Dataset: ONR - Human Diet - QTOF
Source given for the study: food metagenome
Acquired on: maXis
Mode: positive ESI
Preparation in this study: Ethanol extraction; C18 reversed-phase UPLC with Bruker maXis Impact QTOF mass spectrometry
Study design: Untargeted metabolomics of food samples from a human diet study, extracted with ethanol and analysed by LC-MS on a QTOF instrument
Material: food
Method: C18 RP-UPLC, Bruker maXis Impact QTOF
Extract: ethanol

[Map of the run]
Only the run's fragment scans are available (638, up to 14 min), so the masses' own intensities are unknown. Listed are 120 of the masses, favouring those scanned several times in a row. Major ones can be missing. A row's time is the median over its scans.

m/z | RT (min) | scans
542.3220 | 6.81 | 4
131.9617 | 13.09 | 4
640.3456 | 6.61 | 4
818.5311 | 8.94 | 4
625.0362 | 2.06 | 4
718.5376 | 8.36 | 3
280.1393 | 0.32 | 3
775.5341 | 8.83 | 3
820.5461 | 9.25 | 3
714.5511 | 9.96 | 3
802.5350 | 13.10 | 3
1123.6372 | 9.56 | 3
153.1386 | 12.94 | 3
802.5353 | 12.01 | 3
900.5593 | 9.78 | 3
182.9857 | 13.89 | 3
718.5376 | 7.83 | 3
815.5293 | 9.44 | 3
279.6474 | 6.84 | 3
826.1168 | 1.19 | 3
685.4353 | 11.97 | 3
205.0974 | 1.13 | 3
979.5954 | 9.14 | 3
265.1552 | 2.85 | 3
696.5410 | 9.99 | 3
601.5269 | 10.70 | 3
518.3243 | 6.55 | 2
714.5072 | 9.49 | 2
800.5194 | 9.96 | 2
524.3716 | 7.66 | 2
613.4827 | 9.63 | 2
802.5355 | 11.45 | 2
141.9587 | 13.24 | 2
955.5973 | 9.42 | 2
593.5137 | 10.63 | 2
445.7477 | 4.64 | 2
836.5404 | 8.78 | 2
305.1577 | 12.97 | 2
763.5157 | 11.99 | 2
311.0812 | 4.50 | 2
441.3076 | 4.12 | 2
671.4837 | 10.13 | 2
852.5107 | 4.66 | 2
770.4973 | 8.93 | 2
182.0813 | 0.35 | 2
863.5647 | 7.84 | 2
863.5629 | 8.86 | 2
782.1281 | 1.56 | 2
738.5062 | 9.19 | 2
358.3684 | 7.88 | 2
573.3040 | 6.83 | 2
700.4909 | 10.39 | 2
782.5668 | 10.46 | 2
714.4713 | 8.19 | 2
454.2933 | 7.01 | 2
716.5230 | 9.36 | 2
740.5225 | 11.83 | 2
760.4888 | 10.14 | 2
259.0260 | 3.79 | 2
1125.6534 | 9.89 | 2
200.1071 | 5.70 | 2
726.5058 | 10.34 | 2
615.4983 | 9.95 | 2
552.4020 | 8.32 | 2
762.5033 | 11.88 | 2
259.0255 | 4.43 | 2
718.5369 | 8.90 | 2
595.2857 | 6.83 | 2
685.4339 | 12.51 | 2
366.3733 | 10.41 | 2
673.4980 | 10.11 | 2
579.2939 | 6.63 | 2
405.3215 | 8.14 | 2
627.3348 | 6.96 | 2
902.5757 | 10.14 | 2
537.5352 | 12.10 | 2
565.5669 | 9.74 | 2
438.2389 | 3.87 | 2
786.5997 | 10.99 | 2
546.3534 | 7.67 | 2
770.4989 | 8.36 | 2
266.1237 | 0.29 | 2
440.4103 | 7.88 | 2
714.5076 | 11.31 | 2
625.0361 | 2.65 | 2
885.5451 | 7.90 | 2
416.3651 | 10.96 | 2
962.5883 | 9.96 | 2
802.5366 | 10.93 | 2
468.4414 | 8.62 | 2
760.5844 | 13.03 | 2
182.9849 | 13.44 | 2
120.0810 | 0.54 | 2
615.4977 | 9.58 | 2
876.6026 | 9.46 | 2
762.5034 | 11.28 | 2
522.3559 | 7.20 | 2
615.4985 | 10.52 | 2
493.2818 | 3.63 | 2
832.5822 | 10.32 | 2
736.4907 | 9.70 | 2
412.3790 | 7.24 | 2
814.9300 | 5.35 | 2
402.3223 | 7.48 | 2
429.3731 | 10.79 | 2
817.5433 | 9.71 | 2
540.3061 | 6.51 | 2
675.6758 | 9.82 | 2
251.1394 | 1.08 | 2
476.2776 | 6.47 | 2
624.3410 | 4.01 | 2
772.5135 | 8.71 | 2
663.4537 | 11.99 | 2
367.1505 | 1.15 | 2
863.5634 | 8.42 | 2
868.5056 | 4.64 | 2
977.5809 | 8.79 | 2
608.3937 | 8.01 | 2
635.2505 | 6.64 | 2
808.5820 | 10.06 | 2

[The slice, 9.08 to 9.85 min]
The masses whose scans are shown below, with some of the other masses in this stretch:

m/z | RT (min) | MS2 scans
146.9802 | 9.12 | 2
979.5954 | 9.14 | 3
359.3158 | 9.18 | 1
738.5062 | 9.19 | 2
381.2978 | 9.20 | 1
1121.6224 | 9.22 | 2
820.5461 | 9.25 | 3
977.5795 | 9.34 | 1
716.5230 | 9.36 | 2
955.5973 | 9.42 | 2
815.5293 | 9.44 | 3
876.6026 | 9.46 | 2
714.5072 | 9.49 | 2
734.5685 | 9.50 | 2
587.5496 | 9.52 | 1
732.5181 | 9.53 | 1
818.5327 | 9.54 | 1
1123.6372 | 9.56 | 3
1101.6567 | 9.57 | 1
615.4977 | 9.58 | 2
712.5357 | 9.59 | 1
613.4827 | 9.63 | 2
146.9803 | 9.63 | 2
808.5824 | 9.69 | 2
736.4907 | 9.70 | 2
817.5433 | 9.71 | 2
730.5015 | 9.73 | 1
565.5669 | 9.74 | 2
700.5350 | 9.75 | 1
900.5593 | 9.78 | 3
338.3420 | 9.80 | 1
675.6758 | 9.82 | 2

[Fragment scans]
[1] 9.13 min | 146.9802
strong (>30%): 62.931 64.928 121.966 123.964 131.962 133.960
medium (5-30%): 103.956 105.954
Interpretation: Reads as inorganic or metal-containing ion. Confidence 0.80.

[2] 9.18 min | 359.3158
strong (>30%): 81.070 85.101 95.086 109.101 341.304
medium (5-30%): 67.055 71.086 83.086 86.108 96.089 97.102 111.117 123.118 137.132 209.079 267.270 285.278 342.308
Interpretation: Likely the lipid MG 18:0 (C21H42O4, [M+H]+). Confidence 0.76.
Peaks:
- 67.055 C5H7+
- 71.086 C5H11+
- 81.070 C6H9+
- 83.086 C6H11+
- 85.101 C6H13+
- 95.086 C7H11+
- 97.102 C7H13+
- 109.101 C8H13+
- 111.117 C8H15+
- 137.132 C10H17+

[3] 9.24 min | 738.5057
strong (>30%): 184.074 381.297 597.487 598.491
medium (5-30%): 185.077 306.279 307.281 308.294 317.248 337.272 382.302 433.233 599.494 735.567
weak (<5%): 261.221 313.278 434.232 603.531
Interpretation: Composition C41H73NO8P+; not identified further.

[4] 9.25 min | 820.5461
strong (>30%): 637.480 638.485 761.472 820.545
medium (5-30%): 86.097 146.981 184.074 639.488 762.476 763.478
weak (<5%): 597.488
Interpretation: Likely formula C44H80NO9P ([M+Na]+, ion C44H80NNaO9P+). Confidence 0.92.
Peaks:
- 86.097 C5H12N+
- 146.981 C2H5NaO4P+
- 597.488 C39H65O4+
- 761.472 C41H71NaO9P+
- 820.545 C44H80NNaO9P+ precursor

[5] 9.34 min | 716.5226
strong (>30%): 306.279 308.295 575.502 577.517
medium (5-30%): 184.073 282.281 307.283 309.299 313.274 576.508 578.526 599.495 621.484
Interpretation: Composition C39H75NO8P+; not identified further. Confidence 0.98. Likely class: Glycerophospholipids.
Peaks:
- 184.073 C5H15NO4P+
- 306.279 C20H36NO+
- 308.295 C20H38NO+
- 313.274 C19H37O3+

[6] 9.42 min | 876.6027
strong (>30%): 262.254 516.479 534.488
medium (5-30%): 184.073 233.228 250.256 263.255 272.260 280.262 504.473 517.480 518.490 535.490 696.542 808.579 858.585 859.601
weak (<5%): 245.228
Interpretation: A weak lead: Hex2Cer 34:2;O3, C46H85NO14, [M+H]+. Confidence 0.68.
Peaks:
- 245.228 C18H29+
- 262.254 C18H32N+
- 516.479 C34H62NO2+
- 534.488 C34H64NO3+
- 696.542 C40H74NO8+
- 808.579 C42H82NO13+

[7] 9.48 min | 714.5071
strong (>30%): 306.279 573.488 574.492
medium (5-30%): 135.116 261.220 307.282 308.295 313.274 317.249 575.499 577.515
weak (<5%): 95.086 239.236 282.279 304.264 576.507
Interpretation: [M+H]+ of PE 34:3, C39H72NO8P (rule-based lipid annotation).
Peaks:
- 95.086 C7H11+
- 282.279 C18H36NO+
- 304.264 C20H34NO+
- 306.279 C20H36NO+
- 308.295 C20H38NO+
- 313.274 C19H37O3+
- 317.249 C21H33O2+
- 573.488 C37H65O4+

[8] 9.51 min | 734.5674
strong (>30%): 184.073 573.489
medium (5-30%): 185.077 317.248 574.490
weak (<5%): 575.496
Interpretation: PC 32:0, C40H80NO8P, [M+H]+; phosphatidylcholine by its class-specific fragments.
Peaks:
- 184.073 C5H15NO4P+
- 317.248 C21H33O2+
- 573.489 C37H65O4+

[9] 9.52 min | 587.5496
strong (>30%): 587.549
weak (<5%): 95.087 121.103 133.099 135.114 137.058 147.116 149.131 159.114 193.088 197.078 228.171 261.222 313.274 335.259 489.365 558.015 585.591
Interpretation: Composition C36H72N2NaO2+; not identified further. This ion alone may not settle the call.

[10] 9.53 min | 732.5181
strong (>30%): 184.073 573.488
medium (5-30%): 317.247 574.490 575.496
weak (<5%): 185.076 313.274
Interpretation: Ion formula probably C39H75NO9P+. Confidence 0.61.
Peaks:
- 184.073 C5H15NO4P+
- 313.274 C19H37O3+
- 317.247 C21H33O2+
- 573.488 C37H65O4+

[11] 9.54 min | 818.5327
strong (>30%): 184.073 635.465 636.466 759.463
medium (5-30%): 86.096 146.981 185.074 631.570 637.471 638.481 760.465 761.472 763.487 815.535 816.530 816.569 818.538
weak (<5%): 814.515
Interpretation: Ion formula probably C44H78NNaO9P+. Confidence 0.83.
Peaks:
- 86.096 C5H12N+
- 761.472 C41H71NaO9P+
- 818.538 C44H78NNaO9P+ precursor

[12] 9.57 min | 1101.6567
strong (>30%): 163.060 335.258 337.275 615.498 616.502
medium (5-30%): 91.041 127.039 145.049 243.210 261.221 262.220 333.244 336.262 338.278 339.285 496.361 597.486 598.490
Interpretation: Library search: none. Formula: undetermined. Small ions: 163.060 C6H11O5+, 127.039 C6H7O3+. Commonly read as 163.060 (hexose oxonium), though other structures fit.

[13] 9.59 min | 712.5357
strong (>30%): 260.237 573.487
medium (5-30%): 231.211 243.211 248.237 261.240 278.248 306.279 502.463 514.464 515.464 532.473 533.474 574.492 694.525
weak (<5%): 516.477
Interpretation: A weak lead: HexCer 34:3;O3, C40H73NO9, [M+H]+. Confidence 0.58.
Peaks:
- 231.211 C17H27+
- 243.211 C18H27+
- 248.237 C17H30N+
- 260.237 C18H30N+
- 278.248 C18H32NO+
- 306.279 C20H36NO+
- 502.463 C33H60NO2+
- 514.464 C34H60NO2+
- 516.477 C34H62NO2+
- 532.473 C34H62NO3+
- 533.474 C38H61O+
- 694.525 C40H72NO8+

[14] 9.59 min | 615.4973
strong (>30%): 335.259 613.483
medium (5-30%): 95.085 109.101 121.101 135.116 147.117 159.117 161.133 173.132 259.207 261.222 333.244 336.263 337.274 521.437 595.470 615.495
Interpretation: Composition C39H67O5+; not identified further.

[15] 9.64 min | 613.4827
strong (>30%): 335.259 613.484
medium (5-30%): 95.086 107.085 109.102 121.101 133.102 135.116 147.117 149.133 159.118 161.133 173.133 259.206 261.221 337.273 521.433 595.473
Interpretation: Likely formula C39H64O5 ([M+H]+, ion C39H65O5+). Confidence 0.95. Likely class: Glycerolipids.
Peaks:
- 95.086 C7H11+
- 107.085 C8H11+
- 109.102 C8H13+
- 121.101 C9H13+
- 133.102 C10H13+
- 135.116 C10H15+
- 147.117 C11H15+
- 149.133 C11H17+
- 159.118 C12H15+
- 161.133 C12H17+
- 173.133 C13H17+
- 259.206 C18H27O+
- 335.259 C21H35O3+
- 337.273 C21H37O3+
- 595.473 C39H63O4+
- 613.484 C39H65O5+ precursor

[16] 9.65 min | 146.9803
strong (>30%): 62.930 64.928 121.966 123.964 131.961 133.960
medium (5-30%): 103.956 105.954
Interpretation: Reads as inorganic or metal-containing ion. Confidence 0.80.

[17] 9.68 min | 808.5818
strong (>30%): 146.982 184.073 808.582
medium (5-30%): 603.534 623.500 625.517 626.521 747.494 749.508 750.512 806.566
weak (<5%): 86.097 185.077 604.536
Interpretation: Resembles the [M+Na]+ spectrum of PC 36:1 (m/z 810.5983); the precursor differs by -H2. Formula C44H84NO8P, [M+Na]+. The link is tentative.
Peaks:
- 146.982 C2H5NaO4P+
- 749.508 C41H75NaO8P+
- 808.582 C44H84NNaO8P+ precursor

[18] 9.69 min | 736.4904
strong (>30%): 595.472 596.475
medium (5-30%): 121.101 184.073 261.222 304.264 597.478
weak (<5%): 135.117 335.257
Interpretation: Composition C41H71NO8P+; not identified further. Confidence 1.00. Likely class: Glycerophospholipids.
Peaks:
- 121.101 C9H13+
- 135.117 C10H15+
- 184.073 C5H15NO4P+
- 261.222 C18H29O+
- 304.264 C20H34NO+
- 335.257 C21H35O3+
- 595.472 C39H63O4+

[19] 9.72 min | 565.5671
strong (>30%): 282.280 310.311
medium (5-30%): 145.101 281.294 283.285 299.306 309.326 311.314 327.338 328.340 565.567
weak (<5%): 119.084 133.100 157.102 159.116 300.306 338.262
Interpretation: Tentatively N-[2-(hexadecanoylamino)ethyl]octadecanamide, CCCCCCCCCCCCCCCCCC(=O)NCCNC(=O)CCCCCCCCCCCCCCC or a related isomer (C36H72N2O2, [M+H]+). Confidence 0.52.
Ranked candidates for C36H72N2O2 [M+H]+:
- N-[2-(hexadecanoylamino)ethyl]octadecanamide, CCCCCCCCCCCCCCCCCC(=O)NCCNC(=O)CCCCCCCCCCCCCCC: 48%
- not listed: 52%
Peaks:
- 145.101 C11H13+
- 157.102 C12H13+
- 281.294 C18H37N2+
- 282.280 C18H36NO+
- 299.306 C18H39N2O+
- 309.326 C20H41N2+
- 310.311 C20H40NO+
- 327.338 C20H43N2O+
- 565.567 C36H73N2O2+ precursor

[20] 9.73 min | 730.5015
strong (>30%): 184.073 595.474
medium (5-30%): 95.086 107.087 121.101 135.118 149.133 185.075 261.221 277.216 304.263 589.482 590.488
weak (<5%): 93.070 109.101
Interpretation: Composition C39H73NO9P+; not identified further. Confidence 0.94. Likely class: Glycerophospholipids.
Peaks:
- 93.070 C7H9+
- 95.086 C7H11+
- 109.101 C8H13+
- 121.101 C9H13+
- 149.133 C11H17+
- 184.073 C5H15NO4P+
- 261.221 C18H29O+
- 277.216 C18H29O2+
- 595.474 C35H66NO4P+•

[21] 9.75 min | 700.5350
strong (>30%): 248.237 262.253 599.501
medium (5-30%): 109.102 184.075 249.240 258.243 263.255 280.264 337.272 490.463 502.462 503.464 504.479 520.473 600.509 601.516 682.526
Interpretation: Likely the lipid HexCer 33:2;O3 (C39H73NO9, [M+H]+). Confidence 0.85.
Peaks:
- 109.102 C8H13+
- 248.237 C17H30N+
- 258.243 C15H32NO2+
- 262.253 C18H32N+
- 280.264 C18H34NO+
- 490.463 C32H60NO2+
- 502.462 C33H60NO2+
- 504.479 C33H62NO2+
- 520.473 C33H62NO3+
- 682.526 C39H72NO8+

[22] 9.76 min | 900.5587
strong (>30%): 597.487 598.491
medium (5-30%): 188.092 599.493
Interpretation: Likely formula C47H82NO13P ([M+H]+, ion C47H83NO13P+). Confidence 0.98. Likely class: Glycerophospholipids.
Peaks:
- 188.092 C8H14NO4+

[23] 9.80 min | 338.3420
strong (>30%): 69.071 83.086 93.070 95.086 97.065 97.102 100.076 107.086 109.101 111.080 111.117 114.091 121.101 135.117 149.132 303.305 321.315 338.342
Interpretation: Composition C22H44NO+; not identified further. Confidence 1.00. Likely class: Fatty Acyls.
Peaks:
- 69.071 C5H9+
- 83.086 C6H11+
- 93.070 C7H9+
- 95.086 C7H11+
- 97.065 C6H9O+
- 97.102 C7H13+
- 100.076 C5H10NO+
- 107.086 C8H11+
- 109.101 C8H13+
- 111.080 C7H11O+
- 111.117 C8H15+
- 114.091 C6H12NO+
- 121.101 C9H13+
- 135.117 C10H15+
- 149.132 C11H17+
- 303.305 C22H39+
- 321.315 C22H41O+
- 338.342 C22H44NO+ precursor

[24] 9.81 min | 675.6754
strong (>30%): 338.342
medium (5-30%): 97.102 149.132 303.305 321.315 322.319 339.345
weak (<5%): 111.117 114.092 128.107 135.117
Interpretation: Composition C44H87N2O2+; not identified further. Confidence 0.99.
Peaks:
- 97.102 C7H13+
- 111.117 C8H15+
- 114.092 C6H12NO+
- 128.107 C7H14NO+
- 135.117 C10H15+
- 149.132 C11H17+
- 303.305 C22H39+
- 321.315 C22H41O+
- 338.342 C22H44NO+

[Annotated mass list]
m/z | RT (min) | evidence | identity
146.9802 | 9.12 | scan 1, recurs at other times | probably an inorganic or metal-containing ion (perhaps background, or a peak's tail)
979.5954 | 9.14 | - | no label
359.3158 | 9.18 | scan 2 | likely MG 18:0, C21H42O4 [M+H]+
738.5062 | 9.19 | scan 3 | probably C41H73NO8P+
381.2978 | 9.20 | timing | probably [M+Na]+ of the molecule that gives 359.3158 (likely MG 18:0)
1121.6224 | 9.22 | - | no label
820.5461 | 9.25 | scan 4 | probably C44H80NO9P [M+Na]+
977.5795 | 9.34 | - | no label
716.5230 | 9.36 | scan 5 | C39H75NO8P+
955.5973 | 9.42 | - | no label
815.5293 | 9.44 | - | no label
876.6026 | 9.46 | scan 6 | tentatively Hex2Cer 34:2;O3, C46H85NO14 [M+H]+
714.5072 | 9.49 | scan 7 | PE 34:3, C39H72NO8P [M+H]+
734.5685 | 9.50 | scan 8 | PC 32:0, C40H80NO8P [M+H]+
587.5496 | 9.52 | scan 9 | probably C36H72N2NaO2+
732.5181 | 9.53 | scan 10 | tentatively C39H75NO9P+
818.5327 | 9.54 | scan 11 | tentatively C44H78NNaO9P+
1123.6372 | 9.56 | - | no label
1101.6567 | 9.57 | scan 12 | no label
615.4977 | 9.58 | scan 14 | probably C39H67O5+
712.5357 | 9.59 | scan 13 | tentatively HexCer 34:3;O3, C40H73NO9 [M+H]+
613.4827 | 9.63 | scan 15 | probably C39H64O5 [M+H]+
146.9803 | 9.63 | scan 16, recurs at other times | probably an inorganic or metal-containing ion (perhaps background, or a peak's tail)
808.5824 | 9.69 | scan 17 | probably C44H84NO8P [M+Na]+
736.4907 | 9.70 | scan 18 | C41H71NO8P+
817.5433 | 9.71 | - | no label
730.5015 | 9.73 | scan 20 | C39H73NO9P+
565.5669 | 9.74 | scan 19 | tentatively N-[2-(hexadecanoylamino)ethyl]octadecanamide or an isomer, C36H72N2O2 [M+H]+, usually a lab contaminant
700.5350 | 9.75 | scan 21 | likely HexCer 33:2;O3, C39H73NO9 [M+H]+
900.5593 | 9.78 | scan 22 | probably C47H82NO13P [M+H]+
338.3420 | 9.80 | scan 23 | C22H44NO+
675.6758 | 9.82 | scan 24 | C44H87N2O2+

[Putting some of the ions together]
- At 9.18 min, 2 masses probably come from one molecule, likely MG 18:0 (C21H42O4): 359.3158 [M+H]+ and 381.2978 [M+Na]+.